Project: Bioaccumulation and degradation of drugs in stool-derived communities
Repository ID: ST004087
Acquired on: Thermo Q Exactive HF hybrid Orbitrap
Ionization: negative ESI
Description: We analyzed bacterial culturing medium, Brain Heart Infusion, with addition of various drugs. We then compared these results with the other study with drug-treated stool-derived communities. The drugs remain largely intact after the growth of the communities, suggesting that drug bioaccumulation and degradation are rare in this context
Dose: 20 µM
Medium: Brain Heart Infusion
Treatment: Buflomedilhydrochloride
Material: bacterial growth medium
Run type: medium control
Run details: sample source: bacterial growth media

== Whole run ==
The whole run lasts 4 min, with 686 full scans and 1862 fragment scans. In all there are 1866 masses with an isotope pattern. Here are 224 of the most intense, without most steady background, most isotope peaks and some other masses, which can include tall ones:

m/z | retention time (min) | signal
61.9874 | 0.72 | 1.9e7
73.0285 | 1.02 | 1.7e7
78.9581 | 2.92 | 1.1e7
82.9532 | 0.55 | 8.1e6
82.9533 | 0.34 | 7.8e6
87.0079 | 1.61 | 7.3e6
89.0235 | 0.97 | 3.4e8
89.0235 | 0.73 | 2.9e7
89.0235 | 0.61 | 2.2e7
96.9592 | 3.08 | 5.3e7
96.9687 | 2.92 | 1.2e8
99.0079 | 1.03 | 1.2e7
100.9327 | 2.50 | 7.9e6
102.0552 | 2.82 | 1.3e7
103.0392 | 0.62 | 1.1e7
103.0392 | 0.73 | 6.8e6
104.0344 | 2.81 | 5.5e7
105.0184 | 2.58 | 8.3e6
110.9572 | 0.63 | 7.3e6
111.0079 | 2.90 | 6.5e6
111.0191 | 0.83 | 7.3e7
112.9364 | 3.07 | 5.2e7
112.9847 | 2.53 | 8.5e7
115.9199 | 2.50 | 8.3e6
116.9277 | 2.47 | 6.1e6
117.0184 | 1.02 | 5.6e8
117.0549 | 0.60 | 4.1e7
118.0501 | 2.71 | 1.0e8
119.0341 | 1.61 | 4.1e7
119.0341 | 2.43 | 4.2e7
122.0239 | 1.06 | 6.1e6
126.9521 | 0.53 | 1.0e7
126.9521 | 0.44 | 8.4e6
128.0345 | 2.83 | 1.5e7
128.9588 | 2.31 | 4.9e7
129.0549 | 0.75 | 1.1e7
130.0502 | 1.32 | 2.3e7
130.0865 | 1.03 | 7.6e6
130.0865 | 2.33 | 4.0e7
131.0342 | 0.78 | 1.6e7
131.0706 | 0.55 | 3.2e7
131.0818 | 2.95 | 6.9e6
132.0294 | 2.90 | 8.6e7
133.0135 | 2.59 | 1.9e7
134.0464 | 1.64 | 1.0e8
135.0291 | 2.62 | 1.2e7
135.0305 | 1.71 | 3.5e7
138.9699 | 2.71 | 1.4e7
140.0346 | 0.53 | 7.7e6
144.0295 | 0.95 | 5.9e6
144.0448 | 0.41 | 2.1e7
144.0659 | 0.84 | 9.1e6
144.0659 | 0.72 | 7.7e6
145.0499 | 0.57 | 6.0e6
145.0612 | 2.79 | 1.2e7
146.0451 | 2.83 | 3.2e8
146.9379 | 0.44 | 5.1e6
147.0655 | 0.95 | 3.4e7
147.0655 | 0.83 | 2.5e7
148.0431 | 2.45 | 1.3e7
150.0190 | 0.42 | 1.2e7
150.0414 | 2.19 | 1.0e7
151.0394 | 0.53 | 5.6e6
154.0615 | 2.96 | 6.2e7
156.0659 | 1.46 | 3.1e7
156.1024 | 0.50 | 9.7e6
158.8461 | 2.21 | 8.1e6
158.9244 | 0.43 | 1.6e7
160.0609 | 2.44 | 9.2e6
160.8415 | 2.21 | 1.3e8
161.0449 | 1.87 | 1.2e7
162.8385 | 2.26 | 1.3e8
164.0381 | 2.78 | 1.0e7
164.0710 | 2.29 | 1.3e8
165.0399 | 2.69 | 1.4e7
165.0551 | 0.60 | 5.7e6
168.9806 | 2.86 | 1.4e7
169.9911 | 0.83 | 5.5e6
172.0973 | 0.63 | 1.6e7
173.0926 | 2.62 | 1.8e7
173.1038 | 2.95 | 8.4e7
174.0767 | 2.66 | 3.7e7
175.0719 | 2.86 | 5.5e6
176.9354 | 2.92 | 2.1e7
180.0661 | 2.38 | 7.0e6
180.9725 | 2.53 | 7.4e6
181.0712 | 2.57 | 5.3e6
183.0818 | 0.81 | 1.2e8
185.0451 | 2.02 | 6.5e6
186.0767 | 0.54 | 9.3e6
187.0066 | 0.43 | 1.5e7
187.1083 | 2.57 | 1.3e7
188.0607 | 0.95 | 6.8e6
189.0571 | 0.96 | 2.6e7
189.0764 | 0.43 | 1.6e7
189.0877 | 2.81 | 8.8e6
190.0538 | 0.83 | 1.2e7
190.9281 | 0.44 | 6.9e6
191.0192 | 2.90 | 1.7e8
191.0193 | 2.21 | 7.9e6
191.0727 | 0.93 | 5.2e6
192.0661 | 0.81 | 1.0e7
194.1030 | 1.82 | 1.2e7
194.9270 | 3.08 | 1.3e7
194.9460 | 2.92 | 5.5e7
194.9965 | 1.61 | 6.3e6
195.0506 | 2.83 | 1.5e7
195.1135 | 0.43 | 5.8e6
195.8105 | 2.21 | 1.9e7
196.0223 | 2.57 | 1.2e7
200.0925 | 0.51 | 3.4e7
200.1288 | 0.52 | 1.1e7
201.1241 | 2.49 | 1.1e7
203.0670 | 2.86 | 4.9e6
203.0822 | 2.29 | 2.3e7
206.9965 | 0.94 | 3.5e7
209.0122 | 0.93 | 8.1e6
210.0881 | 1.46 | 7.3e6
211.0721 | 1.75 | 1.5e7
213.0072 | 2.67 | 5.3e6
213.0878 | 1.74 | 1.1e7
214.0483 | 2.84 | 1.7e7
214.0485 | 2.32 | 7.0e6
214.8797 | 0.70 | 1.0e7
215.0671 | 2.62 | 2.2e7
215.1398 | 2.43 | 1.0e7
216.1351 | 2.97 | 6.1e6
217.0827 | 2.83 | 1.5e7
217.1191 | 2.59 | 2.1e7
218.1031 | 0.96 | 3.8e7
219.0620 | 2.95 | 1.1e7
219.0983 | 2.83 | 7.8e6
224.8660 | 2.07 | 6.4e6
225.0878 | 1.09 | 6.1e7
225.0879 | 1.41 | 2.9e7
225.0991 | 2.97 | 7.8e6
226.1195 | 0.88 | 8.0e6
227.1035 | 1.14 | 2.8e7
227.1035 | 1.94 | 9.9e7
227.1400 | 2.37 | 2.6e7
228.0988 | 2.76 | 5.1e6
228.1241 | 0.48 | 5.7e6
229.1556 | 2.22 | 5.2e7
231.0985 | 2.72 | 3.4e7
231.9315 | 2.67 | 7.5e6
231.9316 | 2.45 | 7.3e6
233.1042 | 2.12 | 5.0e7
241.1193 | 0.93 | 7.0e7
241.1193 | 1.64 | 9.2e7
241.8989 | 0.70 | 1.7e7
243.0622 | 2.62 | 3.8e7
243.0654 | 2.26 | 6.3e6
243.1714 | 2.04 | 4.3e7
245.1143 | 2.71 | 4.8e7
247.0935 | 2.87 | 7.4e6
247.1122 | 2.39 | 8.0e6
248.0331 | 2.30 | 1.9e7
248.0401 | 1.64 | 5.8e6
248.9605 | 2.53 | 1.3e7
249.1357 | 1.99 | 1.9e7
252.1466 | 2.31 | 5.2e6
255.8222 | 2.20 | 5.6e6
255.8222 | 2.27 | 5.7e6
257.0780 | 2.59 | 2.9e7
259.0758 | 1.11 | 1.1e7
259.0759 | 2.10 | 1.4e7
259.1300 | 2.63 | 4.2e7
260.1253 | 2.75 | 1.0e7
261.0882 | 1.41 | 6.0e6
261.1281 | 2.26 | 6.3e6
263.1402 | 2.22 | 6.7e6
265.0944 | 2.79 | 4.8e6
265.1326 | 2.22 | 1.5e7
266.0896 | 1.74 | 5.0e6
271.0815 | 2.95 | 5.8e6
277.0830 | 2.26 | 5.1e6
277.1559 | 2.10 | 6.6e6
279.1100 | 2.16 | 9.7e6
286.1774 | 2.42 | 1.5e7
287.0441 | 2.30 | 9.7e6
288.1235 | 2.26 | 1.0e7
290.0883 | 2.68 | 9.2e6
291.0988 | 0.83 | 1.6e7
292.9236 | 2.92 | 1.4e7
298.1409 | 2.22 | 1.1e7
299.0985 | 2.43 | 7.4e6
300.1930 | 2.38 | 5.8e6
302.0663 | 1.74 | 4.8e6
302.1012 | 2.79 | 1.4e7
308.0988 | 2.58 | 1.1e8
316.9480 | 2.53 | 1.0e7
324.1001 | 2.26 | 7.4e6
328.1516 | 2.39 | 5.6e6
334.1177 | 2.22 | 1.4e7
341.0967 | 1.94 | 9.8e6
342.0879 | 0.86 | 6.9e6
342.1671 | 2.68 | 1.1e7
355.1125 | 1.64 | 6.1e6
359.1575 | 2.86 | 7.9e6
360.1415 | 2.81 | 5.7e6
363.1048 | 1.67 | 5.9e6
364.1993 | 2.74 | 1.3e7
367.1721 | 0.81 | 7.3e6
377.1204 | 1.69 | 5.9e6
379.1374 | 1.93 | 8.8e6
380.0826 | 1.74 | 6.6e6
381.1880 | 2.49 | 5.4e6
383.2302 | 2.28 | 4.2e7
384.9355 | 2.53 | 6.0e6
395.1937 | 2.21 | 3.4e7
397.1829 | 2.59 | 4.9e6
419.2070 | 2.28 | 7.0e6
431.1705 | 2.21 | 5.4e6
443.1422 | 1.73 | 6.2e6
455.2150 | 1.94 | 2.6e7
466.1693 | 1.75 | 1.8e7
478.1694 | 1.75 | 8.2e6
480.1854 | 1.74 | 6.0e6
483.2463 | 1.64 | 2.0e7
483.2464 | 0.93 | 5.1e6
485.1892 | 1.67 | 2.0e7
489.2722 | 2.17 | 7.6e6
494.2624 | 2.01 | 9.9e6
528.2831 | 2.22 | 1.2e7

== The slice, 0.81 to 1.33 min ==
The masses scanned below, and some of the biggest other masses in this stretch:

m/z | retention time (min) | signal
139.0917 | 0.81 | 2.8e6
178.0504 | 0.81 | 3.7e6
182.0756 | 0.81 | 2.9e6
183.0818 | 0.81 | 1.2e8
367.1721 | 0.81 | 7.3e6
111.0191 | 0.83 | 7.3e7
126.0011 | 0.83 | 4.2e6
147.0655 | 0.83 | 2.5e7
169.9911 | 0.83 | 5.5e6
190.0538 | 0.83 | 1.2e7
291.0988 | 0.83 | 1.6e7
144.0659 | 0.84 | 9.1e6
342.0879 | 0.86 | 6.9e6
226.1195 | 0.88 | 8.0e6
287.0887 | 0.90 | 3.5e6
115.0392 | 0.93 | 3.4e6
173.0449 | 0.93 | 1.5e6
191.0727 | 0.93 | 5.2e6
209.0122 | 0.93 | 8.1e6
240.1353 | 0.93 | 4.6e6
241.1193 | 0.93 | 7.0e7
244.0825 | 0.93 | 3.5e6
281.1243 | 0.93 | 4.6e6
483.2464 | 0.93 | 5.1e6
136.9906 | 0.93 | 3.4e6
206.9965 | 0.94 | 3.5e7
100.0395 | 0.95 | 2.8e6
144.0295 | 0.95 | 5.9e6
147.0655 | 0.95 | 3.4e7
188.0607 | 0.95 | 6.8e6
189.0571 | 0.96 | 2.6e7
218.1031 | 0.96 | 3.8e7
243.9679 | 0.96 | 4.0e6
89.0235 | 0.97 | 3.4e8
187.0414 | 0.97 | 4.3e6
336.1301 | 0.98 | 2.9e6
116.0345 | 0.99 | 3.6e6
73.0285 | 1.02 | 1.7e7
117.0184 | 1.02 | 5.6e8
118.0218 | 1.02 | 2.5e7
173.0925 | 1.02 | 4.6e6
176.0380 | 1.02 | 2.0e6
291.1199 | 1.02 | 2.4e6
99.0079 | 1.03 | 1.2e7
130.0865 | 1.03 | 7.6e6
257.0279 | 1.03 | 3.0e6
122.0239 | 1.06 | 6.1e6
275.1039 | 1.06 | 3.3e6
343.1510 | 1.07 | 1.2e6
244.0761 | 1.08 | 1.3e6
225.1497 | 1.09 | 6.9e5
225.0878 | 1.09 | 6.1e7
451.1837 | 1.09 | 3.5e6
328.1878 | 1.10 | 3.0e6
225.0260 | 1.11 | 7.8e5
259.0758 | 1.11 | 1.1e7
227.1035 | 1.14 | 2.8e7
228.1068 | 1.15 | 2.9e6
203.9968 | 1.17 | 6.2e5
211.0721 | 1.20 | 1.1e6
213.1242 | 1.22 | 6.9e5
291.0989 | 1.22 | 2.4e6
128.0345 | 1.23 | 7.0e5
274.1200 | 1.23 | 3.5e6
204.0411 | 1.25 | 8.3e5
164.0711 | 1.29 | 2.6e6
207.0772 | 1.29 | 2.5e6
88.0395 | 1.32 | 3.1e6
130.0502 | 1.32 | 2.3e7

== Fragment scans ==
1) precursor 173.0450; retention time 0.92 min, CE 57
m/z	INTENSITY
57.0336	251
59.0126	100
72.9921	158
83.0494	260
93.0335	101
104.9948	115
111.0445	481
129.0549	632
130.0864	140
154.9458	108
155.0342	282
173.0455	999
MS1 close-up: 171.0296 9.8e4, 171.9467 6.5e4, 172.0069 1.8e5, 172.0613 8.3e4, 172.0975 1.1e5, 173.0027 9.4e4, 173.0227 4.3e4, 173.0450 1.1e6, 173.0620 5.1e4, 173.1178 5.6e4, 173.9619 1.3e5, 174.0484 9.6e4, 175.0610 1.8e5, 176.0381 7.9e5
Ion formula C7H9O5-; adduct and structure open.
Peak formulas, by exact mass:
57.0336: C3H5O-
59.0126: C2H3O2-
72.9921: C2HO3-
83.0494: C5H7O- (C2H2O4 lost)
93.0335: C6H5O- (CH4O4 lost)
111.0445: C6H7O2- (CH2O3 lost)
129.0549: C6H9O3- (CO2 lost)
155.0342: C7H7O4- (H2O lost)
173.0455: C7H9O5- (precursor)

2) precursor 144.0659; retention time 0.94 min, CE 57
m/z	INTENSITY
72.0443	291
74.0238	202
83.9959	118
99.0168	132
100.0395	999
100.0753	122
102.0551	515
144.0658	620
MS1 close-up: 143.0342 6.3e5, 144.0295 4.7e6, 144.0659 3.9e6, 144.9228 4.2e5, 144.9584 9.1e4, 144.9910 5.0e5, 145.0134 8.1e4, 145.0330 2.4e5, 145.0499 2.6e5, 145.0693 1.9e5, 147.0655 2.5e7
C6H10NO3-; most likely C6H11NO3 as [M-H]-. No structure assigned. Class: Carboxylic acids and derivatives.
Peak formulas, by exact mass:
72.0443: C3H6NO- (C3H4O2 lost)
74.0238: C2H4NO2- (C4H6O lost)
100.0395: C4H6NO2- (C2H4O lost)
100.0753: C5H10NO- (CO2 lost)
102.0551: C4H8NO2- (C2H2O lost)
144.0658: C6H10NO3- (precursor)

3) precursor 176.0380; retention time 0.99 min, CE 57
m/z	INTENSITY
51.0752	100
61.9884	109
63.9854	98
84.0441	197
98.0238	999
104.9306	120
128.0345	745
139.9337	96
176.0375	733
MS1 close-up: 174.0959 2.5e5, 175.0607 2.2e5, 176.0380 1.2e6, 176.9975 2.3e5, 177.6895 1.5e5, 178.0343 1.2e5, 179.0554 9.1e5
Ion formula C6H10NO3S-; adduct and structure open. Class: Carboxylic acids and derivatives.
Peak formulas, by exact mass:
84.0441: C4H6NO- (C2H4O2S lost)
98.0238: C4H4NO2- (C2H6OS lost)
128.0345: C5H6NO3- (CH4S lost)
176.0375: C6H10NO3S- (precursor)

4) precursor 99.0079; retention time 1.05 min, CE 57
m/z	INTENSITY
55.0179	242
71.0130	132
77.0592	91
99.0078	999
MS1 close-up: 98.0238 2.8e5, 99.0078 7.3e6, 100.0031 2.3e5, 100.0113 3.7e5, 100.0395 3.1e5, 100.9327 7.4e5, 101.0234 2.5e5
C4H3O3-; most likely C4H4O3 as [M-H]-. No structure assigned.
Peak formulas, by exact mass:
55.0179: C3H3O- (CO2 lost)
71.0130: C3H3O2- (CO lost)
99.0078: C4H3O3- (precursor)
Ranked candidates for C4H4O3 [M-H]-:
Succinic anhydride, O=C1CCC(=O)O1 0.41
4-oxooxetane-2-carbaldehyde, O=CC1CC(=O)O1 0.08
other 0.51

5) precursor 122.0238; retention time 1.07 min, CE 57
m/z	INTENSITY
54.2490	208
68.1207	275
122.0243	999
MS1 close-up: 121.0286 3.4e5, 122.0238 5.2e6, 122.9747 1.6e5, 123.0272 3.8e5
Best ion formula, uncertain: C6H4NO2-. A better scan would help confirm this.

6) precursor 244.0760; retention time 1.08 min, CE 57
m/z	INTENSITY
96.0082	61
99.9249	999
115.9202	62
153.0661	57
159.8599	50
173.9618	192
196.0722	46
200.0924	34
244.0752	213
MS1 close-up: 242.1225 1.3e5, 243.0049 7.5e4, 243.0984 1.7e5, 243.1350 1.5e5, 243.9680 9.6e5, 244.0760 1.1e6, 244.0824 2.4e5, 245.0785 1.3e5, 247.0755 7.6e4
C9H14N3O3S-; most likely C9H15N3O3S as [M-H]-. No structure assigned. Some main peaks are unassigned, so the spectrum may be mixed. The spectrum may be mixed.

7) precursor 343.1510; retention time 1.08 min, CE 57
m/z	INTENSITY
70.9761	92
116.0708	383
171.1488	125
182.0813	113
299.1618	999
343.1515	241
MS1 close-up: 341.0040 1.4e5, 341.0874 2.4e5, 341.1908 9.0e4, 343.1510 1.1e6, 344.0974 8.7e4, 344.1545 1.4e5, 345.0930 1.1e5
Best ion formula, uncertain: C15H23N2O7-.
Peak formulas, by exact mass:
116.0708: C5H10NO2-
171.1488: C9H19N2O-
182.0813: C9H12NO3-
299.1618: C14H23N2O5- (CO2 lost)
343.1515: C15H23N2O7- (precursor)

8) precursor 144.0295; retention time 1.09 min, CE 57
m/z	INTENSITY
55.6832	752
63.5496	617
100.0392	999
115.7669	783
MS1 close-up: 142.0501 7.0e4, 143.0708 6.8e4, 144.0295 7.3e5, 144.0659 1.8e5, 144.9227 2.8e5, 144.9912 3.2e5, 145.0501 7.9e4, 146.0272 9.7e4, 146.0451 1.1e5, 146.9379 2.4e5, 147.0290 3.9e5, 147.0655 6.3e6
Ion formula C5H6NO4-; adduct and structure open. A better scan would help confirm this. Some main peaks are unassigned, so the spectrum may be mixed.

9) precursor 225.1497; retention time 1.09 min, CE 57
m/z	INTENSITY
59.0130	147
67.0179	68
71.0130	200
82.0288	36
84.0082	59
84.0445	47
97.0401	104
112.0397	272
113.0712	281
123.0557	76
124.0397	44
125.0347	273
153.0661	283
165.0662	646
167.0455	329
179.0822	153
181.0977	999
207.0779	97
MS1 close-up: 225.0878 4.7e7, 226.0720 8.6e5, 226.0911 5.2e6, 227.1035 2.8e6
Unassigned. The spectrum may be mixed.

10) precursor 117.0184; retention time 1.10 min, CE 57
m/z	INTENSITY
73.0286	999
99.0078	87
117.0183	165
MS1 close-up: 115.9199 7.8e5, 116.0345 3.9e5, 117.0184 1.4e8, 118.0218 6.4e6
C4H5O4-; most likely C4H6O4 as [M-H]-. No structure assigned.
Peak formulas, by exact mass:
73.0286: C3H5O2- (CO2 lost)
99.0078: C4H3O3- (H2O lost)
117.0183: C4H5O4- (precursor)
Ranked candidates for C4H6O4 [M-H]-:
Succinic acid, O=C(O)CCC(=O)O 0.36
other 0.64

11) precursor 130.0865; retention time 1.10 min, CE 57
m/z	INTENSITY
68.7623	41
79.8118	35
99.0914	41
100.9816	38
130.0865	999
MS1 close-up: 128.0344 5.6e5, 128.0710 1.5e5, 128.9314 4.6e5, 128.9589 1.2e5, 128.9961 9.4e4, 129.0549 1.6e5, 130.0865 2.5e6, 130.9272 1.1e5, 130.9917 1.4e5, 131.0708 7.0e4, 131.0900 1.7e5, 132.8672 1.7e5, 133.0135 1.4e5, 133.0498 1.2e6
Best ion formula, uncertain: C6H12NO2-. A better scan would help confirm this.

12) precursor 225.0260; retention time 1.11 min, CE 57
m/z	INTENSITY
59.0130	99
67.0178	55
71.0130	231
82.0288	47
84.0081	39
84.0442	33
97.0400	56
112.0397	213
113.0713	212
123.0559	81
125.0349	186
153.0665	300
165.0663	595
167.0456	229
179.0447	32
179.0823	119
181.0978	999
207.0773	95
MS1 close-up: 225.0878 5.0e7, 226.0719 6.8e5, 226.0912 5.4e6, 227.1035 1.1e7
No annotation. The spectrum may be mixed.

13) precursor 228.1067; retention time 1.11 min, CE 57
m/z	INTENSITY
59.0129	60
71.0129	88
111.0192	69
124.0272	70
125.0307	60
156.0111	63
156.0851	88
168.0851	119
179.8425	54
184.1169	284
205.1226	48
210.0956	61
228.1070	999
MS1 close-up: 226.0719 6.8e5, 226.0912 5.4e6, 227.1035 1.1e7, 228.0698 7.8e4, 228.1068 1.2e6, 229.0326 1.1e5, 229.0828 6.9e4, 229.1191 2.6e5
Best ion formula, uncertain: C10H15N2O4-. The selected precursor is its M+1 isotope peak.

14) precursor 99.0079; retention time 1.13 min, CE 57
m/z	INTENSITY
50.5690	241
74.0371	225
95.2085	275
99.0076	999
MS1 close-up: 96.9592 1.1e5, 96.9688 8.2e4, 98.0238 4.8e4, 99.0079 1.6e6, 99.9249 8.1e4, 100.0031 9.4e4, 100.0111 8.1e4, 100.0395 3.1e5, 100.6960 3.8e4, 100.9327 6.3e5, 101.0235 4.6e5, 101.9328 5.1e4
Ion formula C4H3O3-; adduct and structure open. Another ion of the same compound would help confirm this.

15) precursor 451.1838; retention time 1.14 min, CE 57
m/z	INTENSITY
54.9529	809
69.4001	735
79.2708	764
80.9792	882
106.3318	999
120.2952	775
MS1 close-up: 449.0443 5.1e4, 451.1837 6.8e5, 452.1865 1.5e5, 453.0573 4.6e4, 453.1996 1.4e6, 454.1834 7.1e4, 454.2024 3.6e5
Ion formula C20H27N4O8-; adduct and structure open. Another ion of the same compound would help confirm this. Some main peaks are unassigned, so the spectrum may be mixed.

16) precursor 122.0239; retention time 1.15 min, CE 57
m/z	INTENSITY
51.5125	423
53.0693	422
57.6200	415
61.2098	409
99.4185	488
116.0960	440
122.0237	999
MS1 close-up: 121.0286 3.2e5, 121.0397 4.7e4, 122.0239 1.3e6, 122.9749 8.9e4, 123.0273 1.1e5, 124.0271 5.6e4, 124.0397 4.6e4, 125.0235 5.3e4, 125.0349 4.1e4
Best ion formula, uncertain: C6H4NO2-. A better scan would help confirm this. Some main peaks are unassigned, so the spectrum may be mixed.

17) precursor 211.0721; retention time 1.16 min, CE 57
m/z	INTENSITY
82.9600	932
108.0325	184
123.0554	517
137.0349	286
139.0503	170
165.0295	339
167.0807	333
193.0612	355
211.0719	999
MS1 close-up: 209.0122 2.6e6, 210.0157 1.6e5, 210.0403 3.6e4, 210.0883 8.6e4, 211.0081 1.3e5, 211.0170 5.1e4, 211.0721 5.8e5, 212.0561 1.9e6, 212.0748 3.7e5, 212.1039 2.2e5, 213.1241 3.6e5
Precursor loses H2O to 193.0612, CO2 to 167.0807, C2H6O to 165.0295.

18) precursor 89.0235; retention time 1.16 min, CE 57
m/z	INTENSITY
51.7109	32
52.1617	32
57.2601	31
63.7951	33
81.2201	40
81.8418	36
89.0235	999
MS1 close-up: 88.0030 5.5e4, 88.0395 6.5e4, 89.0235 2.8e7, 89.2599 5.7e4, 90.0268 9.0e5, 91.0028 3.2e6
Best ion formula, uncertain: C3H5O3-. A better scan would help confirm this.

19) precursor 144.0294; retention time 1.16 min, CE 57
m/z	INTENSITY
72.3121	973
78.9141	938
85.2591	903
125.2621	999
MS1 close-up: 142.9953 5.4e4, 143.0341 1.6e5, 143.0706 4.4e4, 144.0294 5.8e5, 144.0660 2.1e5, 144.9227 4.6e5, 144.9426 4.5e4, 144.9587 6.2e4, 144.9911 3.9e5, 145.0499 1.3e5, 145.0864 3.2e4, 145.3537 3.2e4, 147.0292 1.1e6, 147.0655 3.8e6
Best ion formula, uncertain: C5H6NO4-. A better scan would help confirm this. Some main peaks are unassigned, so the spectrum may be mixed.

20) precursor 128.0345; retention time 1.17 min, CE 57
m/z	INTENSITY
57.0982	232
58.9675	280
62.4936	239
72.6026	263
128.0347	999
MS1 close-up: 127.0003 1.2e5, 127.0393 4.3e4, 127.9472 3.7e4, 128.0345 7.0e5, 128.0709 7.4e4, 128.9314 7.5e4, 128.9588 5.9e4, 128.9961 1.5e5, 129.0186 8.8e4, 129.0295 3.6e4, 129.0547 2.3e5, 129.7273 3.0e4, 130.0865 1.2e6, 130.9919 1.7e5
Best ion formula, uncertain: C5H6NO3-. A better scan would help confirm this. Some main peaks are unassigned, so the spectrum may be mixed.

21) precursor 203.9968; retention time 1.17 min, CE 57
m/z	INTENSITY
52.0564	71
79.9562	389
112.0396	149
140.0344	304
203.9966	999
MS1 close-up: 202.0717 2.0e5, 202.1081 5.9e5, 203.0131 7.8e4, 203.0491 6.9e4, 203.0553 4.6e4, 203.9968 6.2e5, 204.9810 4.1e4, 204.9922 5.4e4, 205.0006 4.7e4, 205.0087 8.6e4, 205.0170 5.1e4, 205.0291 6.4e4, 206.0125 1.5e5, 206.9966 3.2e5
C6H6NO5S-; most likely C6H7NO5S as [M-H]-. No structure assigned.
Peak formulas, by exact mass:
112.0396: C5H6NO2- (CO3S lost)
140.0344: C6H6NO3- (O2S lost)
203.9966: C6H6NO5S- (precursor)

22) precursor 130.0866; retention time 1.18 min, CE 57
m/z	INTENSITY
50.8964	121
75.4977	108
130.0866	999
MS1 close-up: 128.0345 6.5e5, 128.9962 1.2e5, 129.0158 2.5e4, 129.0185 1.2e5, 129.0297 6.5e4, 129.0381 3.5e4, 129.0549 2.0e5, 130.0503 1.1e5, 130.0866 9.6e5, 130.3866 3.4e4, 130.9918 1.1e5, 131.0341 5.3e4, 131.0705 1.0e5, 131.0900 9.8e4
Best ion formula, uncertain: C6H12NO2-. A better scan would help confirm this.

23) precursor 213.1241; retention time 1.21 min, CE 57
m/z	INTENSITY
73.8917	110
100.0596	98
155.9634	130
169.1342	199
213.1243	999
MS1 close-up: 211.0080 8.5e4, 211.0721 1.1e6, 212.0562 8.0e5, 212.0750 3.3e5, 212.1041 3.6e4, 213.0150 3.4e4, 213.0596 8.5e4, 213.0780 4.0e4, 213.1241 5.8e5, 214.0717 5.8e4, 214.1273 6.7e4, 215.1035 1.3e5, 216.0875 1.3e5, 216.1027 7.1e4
Best ion formula, uncertain: C10H17N2O3-.

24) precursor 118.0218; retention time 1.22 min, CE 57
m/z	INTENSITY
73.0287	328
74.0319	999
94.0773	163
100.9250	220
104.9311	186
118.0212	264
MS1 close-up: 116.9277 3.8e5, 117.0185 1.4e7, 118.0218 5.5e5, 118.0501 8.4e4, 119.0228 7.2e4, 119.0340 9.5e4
Best ion formula, uncertain: C4H5O4-. The selected precursor is its M+1 isotope peak.

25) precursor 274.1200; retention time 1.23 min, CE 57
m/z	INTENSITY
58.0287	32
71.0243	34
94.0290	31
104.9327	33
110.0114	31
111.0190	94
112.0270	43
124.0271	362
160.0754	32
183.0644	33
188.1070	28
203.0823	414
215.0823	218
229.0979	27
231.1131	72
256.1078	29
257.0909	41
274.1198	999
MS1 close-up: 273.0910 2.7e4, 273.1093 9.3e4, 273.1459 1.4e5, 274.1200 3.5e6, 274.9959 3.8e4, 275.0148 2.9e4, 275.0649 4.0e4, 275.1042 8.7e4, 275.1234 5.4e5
Likely Cyclo(S-Phe-S-Gln), NC(=O)CCC1NC(=O)C(Cc2ccccc2)NC1=O or a close isomer (C14H17N3O3, [M-H]-). Class: Carboxylic acids and derivatives.
Peak formulas, by exact mass:
58.0287: C2H4NO-
71.0243: C2H3N2O-
94.0290: C5H4NO-
111.0190: C4H3N2O2-
160.0754: C10H10NO-
188.1070: C12H14NO- (C2H2N2O2 lost)
203.0823: C11H11N2O2- (C3H5NO lost)
215.0823: C12H11N2O2- (C2H5NO lost)
229.0979: C13H13N2O2- (CH3NO lost)
231.1131: C13H15N2O2- (HNCO lost)
256.1078: C14H14N3O2- (H2O lost)
257.0909: C14H13N2O3- (NH3 lost)
274.1198: C14H16N3O3- (precursor)

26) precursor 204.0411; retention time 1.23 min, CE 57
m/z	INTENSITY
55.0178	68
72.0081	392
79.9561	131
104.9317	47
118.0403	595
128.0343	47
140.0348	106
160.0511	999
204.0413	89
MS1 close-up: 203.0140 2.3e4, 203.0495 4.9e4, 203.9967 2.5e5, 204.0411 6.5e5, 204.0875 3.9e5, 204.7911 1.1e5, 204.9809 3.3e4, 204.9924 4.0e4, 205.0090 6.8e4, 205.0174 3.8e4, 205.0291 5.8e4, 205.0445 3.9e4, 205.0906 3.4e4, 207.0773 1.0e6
C9H6N3O3-; most likely C9H7N3O3 as [M-H]-. No structure assigned.
Peak formulas, by exact mass:
55.0178: C3H3O-
72.0081: C2H2NO2-
118.0403: C6H4N3- (C3H2O3 lost)
160.0511: C8H6N3O- (CO2 lost)
204.0413: C9H6N3O3- (precursor)

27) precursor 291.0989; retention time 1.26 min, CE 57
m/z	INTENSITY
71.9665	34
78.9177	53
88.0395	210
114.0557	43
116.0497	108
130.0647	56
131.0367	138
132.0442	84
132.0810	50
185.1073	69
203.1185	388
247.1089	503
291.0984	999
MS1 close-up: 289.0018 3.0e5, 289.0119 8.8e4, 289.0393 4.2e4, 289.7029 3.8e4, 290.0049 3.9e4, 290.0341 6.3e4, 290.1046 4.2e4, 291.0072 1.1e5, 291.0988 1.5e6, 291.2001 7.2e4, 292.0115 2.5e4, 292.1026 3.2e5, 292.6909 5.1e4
Best ion formula, uncertain: C14H15N2O5-.
Peak formulas, by exact mass:
88.0395: C3H6NO2-
114.0557: C5H8NO2-
116.0497: C8H6N-
130.0647: C9H8N-
132.0442: C8H6NO-
132.0810: C9H10N-
185.1073: C12H13N2-
203.1185: C12H15N2O- (C2O4 lost)
247.1089: C13H15N2O3- (CO2 lost)
291.0984: C14H15N2O5- (precursor)

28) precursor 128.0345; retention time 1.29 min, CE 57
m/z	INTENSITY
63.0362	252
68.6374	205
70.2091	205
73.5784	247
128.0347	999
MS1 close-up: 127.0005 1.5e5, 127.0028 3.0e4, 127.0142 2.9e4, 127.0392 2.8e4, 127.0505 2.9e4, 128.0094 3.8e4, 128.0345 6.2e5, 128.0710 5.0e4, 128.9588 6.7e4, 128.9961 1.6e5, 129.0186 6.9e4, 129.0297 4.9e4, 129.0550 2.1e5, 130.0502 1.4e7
Best ion formula, uncertain: C5H6NO3-. A better scan would help confirm this.

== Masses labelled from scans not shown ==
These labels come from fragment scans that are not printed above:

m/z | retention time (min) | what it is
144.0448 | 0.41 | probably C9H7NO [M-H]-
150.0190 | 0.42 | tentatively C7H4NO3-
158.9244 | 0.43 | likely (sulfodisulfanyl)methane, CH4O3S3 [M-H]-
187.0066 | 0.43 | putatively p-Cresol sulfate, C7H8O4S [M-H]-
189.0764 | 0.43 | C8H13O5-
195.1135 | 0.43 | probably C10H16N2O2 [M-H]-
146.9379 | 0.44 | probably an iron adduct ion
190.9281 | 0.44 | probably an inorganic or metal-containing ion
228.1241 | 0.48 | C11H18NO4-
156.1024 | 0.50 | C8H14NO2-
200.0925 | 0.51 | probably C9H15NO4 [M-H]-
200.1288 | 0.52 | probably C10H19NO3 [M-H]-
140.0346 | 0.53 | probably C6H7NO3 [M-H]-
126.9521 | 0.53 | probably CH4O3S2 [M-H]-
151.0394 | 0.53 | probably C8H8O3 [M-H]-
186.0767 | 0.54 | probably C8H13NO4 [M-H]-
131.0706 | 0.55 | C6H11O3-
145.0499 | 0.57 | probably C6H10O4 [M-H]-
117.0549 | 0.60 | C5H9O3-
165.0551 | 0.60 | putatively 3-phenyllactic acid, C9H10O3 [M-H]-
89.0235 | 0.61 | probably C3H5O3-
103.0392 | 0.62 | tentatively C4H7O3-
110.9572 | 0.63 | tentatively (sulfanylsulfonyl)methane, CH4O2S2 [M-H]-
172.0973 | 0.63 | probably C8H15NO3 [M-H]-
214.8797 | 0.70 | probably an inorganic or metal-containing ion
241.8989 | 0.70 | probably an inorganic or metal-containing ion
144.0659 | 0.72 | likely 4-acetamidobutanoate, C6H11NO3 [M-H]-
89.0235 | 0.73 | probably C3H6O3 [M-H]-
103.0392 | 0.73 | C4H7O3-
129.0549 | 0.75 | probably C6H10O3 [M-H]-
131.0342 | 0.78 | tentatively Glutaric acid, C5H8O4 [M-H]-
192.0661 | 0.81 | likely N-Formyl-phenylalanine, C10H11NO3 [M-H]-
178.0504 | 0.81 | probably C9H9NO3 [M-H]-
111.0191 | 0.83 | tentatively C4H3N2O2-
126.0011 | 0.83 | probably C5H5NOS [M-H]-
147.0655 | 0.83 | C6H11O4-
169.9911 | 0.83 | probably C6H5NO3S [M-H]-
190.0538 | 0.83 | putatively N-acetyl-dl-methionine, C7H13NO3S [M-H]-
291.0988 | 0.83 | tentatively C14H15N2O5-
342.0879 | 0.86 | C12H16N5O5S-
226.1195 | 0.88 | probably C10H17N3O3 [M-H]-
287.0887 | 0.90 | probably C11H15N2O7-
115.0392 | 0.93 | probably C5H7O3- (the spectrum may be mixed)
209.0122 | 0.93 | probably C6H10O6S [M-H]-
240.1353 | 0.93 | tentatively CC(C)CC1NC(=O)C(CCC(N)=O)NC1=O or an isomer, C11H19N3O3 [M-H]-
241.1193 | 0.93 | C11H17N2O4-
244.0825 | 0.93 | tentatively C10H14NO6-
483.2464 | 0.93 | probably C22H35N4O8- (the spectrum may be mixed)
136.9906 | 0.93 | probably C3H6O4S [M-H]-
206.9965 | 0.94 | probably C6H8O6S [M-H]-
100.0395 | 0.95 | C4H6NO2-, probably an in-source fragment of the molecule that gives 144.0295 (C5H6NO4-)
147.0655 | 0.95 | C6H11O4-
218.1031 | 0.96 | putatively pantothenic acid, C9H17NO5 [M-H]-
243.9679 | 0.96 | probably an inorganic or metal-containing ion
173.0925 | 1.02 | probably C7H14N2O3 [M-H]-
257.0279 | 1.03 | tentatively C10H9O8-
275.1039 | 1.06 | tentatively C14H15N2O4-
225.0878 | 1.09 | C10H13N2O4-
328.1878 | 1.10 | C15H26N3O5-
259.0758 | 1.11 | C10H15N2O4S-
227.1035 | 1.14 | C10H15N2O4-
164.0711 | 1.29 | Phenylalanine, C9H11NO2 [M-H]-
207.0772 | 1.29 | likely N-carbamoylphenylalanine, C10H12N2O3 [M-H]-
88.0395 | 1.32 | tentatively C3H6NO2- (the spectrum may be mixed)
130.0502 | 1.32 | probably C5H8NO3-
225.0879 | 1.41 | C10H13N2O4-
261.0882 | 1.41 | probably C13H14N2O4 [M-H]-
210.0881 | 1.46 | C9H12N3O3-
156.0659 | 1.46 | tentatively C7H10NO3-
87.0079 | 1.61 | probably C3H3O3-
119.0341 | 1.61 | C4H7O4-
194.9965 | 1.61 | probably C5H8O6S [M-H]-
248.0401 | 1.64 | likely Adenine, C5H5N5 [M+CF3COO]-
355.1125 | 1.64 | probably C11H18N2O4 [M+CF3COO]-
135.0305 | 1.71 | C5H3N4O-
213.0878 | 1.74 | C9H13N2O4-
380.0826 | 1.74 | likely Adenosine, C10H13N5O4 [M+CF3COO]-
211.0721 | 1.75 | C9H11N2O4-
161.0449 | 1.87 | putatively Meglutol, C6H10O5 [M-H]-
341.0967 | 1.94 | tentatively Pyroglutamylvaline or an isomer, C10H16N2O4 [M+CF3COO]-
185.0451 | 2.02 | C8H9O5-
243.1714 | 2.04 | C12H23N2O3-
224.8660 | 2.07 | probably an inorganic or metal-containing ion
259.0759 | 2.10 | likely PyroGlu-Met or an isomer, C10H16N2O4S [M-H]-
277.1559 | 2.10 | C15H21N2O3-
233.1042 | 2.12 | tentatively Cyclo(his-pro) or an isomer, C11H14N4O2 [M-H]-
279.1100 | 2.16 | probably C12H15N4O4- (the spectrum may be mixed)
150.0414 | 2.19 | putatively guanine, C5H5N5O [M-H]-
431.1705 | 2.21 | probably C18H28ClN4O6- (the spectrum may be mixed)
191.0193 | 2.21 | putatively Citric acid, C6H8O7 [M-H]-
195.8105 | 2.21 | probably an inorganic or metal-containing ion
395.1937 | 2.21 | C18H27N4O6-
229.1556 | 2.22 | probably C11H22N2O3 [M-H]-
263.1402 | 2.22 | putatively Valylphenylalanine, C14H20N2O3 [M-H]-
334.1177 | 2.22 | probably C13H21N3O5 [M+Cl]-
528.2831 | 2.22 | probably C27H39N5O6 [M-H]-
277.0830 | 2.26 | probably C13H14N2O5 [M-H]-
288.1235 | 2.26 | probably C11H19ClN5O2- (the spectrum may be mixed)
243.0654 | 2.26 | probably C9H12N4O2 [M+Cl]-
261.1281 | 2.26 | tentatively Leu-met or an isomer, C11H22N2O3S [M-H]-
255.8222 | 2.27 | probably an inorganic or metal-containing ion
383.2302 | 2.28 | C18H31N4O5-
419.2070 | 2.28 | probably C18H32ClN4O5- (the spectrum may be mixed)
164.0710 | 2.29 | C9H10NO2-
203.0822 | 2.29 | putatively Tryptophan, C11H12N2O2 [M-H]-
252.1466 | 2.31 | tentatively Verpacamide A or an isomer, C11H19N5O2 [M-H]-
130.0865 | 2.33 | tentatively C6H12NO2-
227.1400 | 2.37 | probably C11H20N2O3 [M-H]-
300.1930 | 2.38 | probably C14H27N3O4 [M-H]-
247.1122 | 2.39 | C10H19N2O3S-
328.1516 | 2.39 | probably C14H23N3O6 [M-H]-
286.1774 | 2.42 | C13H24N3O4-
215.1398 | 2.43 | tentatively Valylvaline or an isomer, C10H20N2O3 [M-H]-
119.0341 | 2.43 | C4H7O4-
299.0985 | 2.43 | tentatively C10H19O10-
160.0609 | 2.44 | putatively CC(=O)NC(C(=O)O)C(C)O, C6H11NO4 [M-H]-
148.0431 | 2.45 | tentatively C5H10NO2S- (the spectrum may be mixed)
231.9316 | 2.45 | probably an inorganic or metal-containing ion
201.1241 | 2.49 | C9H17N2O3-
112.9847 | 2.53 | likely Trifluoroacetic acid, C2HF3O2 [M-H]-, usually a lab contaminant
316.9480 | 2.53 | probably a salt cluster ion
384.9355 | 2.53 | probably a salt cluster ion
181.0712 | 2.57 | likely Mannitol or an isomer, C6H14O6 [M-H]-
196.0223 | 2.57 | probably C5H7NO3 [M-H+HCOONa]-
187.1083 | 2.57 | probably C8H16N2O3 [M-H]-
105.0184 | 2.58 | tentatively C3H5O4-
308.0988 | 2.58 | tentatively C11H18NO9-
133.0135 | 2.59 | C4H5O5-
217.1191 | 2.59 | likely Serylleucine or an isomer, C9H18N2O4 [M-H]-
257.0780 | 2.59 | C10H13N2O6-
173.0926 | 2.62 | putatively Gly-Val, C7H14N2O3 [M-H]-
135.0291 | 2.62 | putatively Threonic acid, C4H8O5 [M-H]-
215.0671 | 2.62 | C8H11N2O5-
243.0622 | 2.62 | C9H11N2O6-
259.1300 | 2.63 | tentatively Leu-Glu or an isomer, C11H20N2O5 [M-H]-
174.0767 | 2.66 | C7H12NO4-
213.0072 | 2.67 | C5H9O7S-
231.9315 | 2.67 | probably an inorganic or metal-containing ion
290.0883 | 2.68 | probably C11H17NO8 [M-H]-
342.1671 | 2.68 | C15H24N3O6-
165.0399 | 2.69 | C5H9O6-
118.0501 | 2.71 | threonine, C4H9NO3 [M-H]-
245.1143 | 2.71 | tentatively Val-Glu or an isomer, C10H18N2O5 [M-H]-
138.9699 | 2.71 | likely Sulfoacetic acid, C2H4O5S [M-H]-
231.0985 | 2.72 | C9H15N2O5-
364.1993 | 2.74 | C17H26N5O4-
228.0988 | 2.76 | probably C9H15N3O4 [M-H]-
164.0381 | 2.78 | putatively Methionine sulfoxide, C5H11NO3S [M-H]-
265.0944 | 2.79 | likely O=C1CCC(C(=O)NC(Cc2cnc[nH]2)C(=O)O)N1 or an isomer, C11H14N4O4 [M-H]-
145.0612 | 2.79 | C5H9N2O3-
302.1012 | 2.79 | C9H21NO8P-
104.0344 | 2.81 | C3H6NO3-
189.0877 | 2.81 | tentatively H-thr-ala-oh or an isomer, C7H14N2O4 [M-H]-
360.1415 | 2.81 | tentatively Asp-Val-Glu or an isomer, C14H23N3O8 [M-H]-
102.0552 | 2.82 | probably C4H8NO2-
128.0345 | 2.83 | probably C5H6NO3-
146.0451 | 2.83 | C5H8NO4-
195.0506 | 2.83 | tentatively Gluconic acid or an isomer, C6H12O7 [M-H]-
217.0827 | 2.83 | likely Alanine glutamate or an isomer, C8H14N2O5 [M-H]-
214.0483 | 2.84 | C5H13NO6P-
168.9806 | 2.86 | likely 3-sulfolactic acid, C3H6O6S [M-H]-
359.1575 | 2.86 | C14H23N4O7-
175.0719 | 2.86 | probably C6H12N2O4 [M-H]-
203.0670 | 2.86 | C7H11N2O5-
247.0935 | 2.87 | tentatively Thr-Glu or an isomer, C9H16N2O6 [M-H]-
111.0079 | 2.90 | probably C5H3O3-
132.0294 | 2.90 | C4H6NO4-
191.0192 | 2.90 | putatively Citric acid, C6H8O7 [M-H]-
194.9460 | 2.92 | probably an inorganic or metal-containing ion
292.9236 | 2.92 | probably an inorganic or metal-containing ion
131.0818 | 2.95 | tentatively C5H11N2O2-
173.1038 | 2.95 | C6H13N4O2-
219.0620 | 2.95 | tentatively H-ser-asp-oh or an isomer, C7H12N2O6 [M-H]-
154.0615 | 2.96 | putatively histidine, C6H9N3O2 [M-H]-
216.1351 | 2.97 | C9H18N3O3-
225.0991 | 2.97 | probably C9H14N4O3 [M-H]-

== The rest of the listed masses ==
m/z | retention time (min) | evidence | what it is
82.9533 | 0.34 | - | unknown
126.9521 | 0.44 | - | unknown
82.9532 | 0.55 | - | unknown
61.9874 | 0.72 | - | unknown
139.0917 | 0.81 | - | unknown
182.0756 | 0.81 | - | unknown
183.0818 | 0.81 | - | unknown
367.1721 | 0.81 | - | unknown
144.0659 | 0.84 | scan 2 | probably C6H11NO3 [M-H]-
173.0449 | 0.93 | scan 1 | C7H9O5-
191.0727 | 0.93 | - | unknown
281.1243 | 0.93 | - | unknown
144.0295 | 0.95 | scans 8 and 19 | probably C5H6NO4- (the spectrum may be mixed)
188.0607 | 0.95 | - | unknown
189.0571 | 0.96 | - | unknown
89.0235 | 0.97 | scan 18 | tentatively C3H5O3-
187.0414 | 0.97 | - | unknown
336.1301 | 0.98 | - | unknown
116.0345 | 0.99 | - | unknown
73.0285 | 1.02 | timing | probably an in-source fragment of the molecule that gives 117.0184 (C4H6O4)
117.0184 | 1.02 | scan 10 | probably C4H6O4 [M-H]-
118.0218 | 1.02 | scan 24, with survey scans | probably an isotope peak of 117.0184
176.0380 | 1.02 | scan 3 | C6H10NO3S-
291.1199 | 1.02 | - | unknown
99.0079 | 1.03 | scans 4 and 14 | probably C4H4O3 [M-H]-
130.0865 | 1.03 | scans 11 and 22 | tentatively C6H12NO2-
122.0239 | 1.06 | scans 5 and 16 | tentatively C6H4NO2-
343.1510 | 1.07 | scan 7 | tentatively C15H23N2O7-
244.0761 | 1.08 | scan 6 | probably C9H15N3O3S [M-H]- (the spectrum may be mixed)
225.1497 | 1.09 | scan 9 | unknown
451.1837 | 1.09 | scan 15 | probably C20H27N4O8- (the spectrum may be mixed)
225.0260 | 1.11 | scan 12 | unknown
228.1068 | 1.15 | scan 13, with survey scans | probably an isotope peak of 227.1035
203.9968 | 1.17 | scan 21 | probably C6H7NO5S [M-H]-
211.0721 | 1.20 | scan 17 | unknown
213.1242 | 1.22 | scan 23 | tentatively C10H17N2O3-
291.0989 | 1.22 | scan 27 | tentatively C14H15N2O5-
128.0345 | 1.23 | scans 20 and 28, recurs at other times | tentatively C5H6NO3- (the spectrum may be mixed) (perhaps background, or a peak's tail)
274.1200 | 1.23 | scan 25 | likely Cyclo(S-Phe-S-Gln) or an isomer, C14H17N3O3 [M-H]-
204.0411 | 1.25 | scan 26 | probably C9H7N3O3 [M-H]-
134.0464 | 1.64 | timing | probably [M-H]- of the molecule that gives 248.0401 (likely Adenine)
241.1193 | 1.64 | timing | probably [M-H]- of the molecule that gives 355.1125 (C11H18N2O4)
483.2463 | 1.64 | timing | probably [2M-H]- of the molecule that gives 355.1125 (C11H18N2O4)
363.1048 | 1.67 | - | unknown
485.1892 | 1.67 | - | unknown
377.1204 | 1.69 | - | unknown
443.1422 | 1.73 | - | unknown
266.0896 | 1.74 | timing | probably [M-H]- of the molecule that gives 380.0826 (likely Adenosine)
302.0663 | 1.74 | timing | probably [M+Cl]- of the molecule that gives 380.0826 (likely Adenosine)
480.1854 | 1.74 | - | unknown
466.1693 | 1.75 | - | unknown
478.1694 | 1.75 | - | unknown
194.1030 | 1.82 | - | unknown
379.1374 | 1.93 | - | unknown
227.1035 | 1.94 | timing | probably [M-H]- of the molecule that gives 341.0967 (tentatively Pyroglutamylvaline or an isomer)
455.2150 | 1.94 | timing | probably [2M-H]- of the molecule that gives 341.0967 (tentatively Pyroglutamylvaline or an isomer)
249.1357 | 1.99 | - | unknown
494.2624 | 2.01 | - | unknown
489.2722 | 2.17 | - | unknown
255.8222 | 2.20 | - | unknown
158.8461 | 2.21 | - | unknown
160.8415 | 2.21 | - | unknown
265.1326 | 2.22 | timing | probably [M+Cl]- of the molecule that gives 229.1556 (C11H22N2O3)
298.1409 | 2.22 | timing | probably [M-H]- of the molecule that gives 334.1177 (C13H21N3O5)
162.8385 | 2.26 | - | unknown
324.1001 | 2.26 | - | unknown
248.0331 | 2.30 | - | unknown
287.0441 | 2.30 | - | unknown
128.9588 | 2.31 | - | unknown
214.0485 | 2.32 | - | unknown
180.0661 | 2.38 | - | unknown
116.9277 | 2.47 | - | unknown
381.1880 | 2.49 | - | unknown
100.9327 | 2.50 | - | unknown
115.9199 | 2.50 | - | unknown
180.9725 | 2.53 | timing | probably [M-H+HCOONa]- of the molecule that gives 112.9847 (likely Trifluoroacetic acid), usually a lab contaminant
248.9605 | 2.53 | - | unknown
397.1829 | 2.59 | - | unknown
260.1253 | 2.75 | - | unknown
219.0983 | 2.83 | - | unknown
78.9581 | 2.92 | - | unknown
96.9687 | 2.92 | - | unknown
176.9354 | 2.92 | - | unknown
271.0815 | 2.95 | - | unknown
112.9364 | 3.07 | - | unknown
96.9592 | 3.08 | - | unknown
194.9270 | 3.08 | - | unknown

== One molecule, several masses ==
- At 1.02 min, 2 masses probably come from one molecule, C4H6O4: 117.0184 [M-H]- and 73.0285 fragment.
- At 1.64 min, 2 masses probably come from one molecule, likely Adenine (C5H5N5): 248.0401 [M+CF3COO]- and 134.0464 [M-H]-.
- At 1.64 min, 3 masses probably come from one molecule, C11H18N2O4: 355.1125 [M+CF3COO]-, 241.1193 [M-H]- and 483.2463 [2M-H]-.
- At 1.74 min, 3 masses probably come from one molecule, likely Adenosine (C10H13N5O4): 380.0826 [M+CF3COO]-, 266.0896 [M-H]- and 302.0663 [M+Cl]-.
- At 1.94 min, 3 masses probably come from one molecule, tentatively Pyroglutamylvaline or an isomer (C10H16N2O4): 341.0967 [M+CF3COO]-, 227.1035 [M-H]- and 455.2150 [2M-H]-.
- At 2.22 min, 2 masses probably come from one molecule, C11H22N2O3: 229.1556 [M-H]- and 265.1326 [M+Cl]-.
- At 2.22 min, 2 masses probably come from one molecule, C13H21N3O5: 334.1177 [M+Cl]- and 298.1409 [M-H]-.
- At 2.53 min, 2 masses probably come from one molecule, likely Trifluoroacetic acid (C2HF3O2), usually a lab contaminant: 112.9847 [M-H]- and 180.9725 [M-H+HCOONa]-.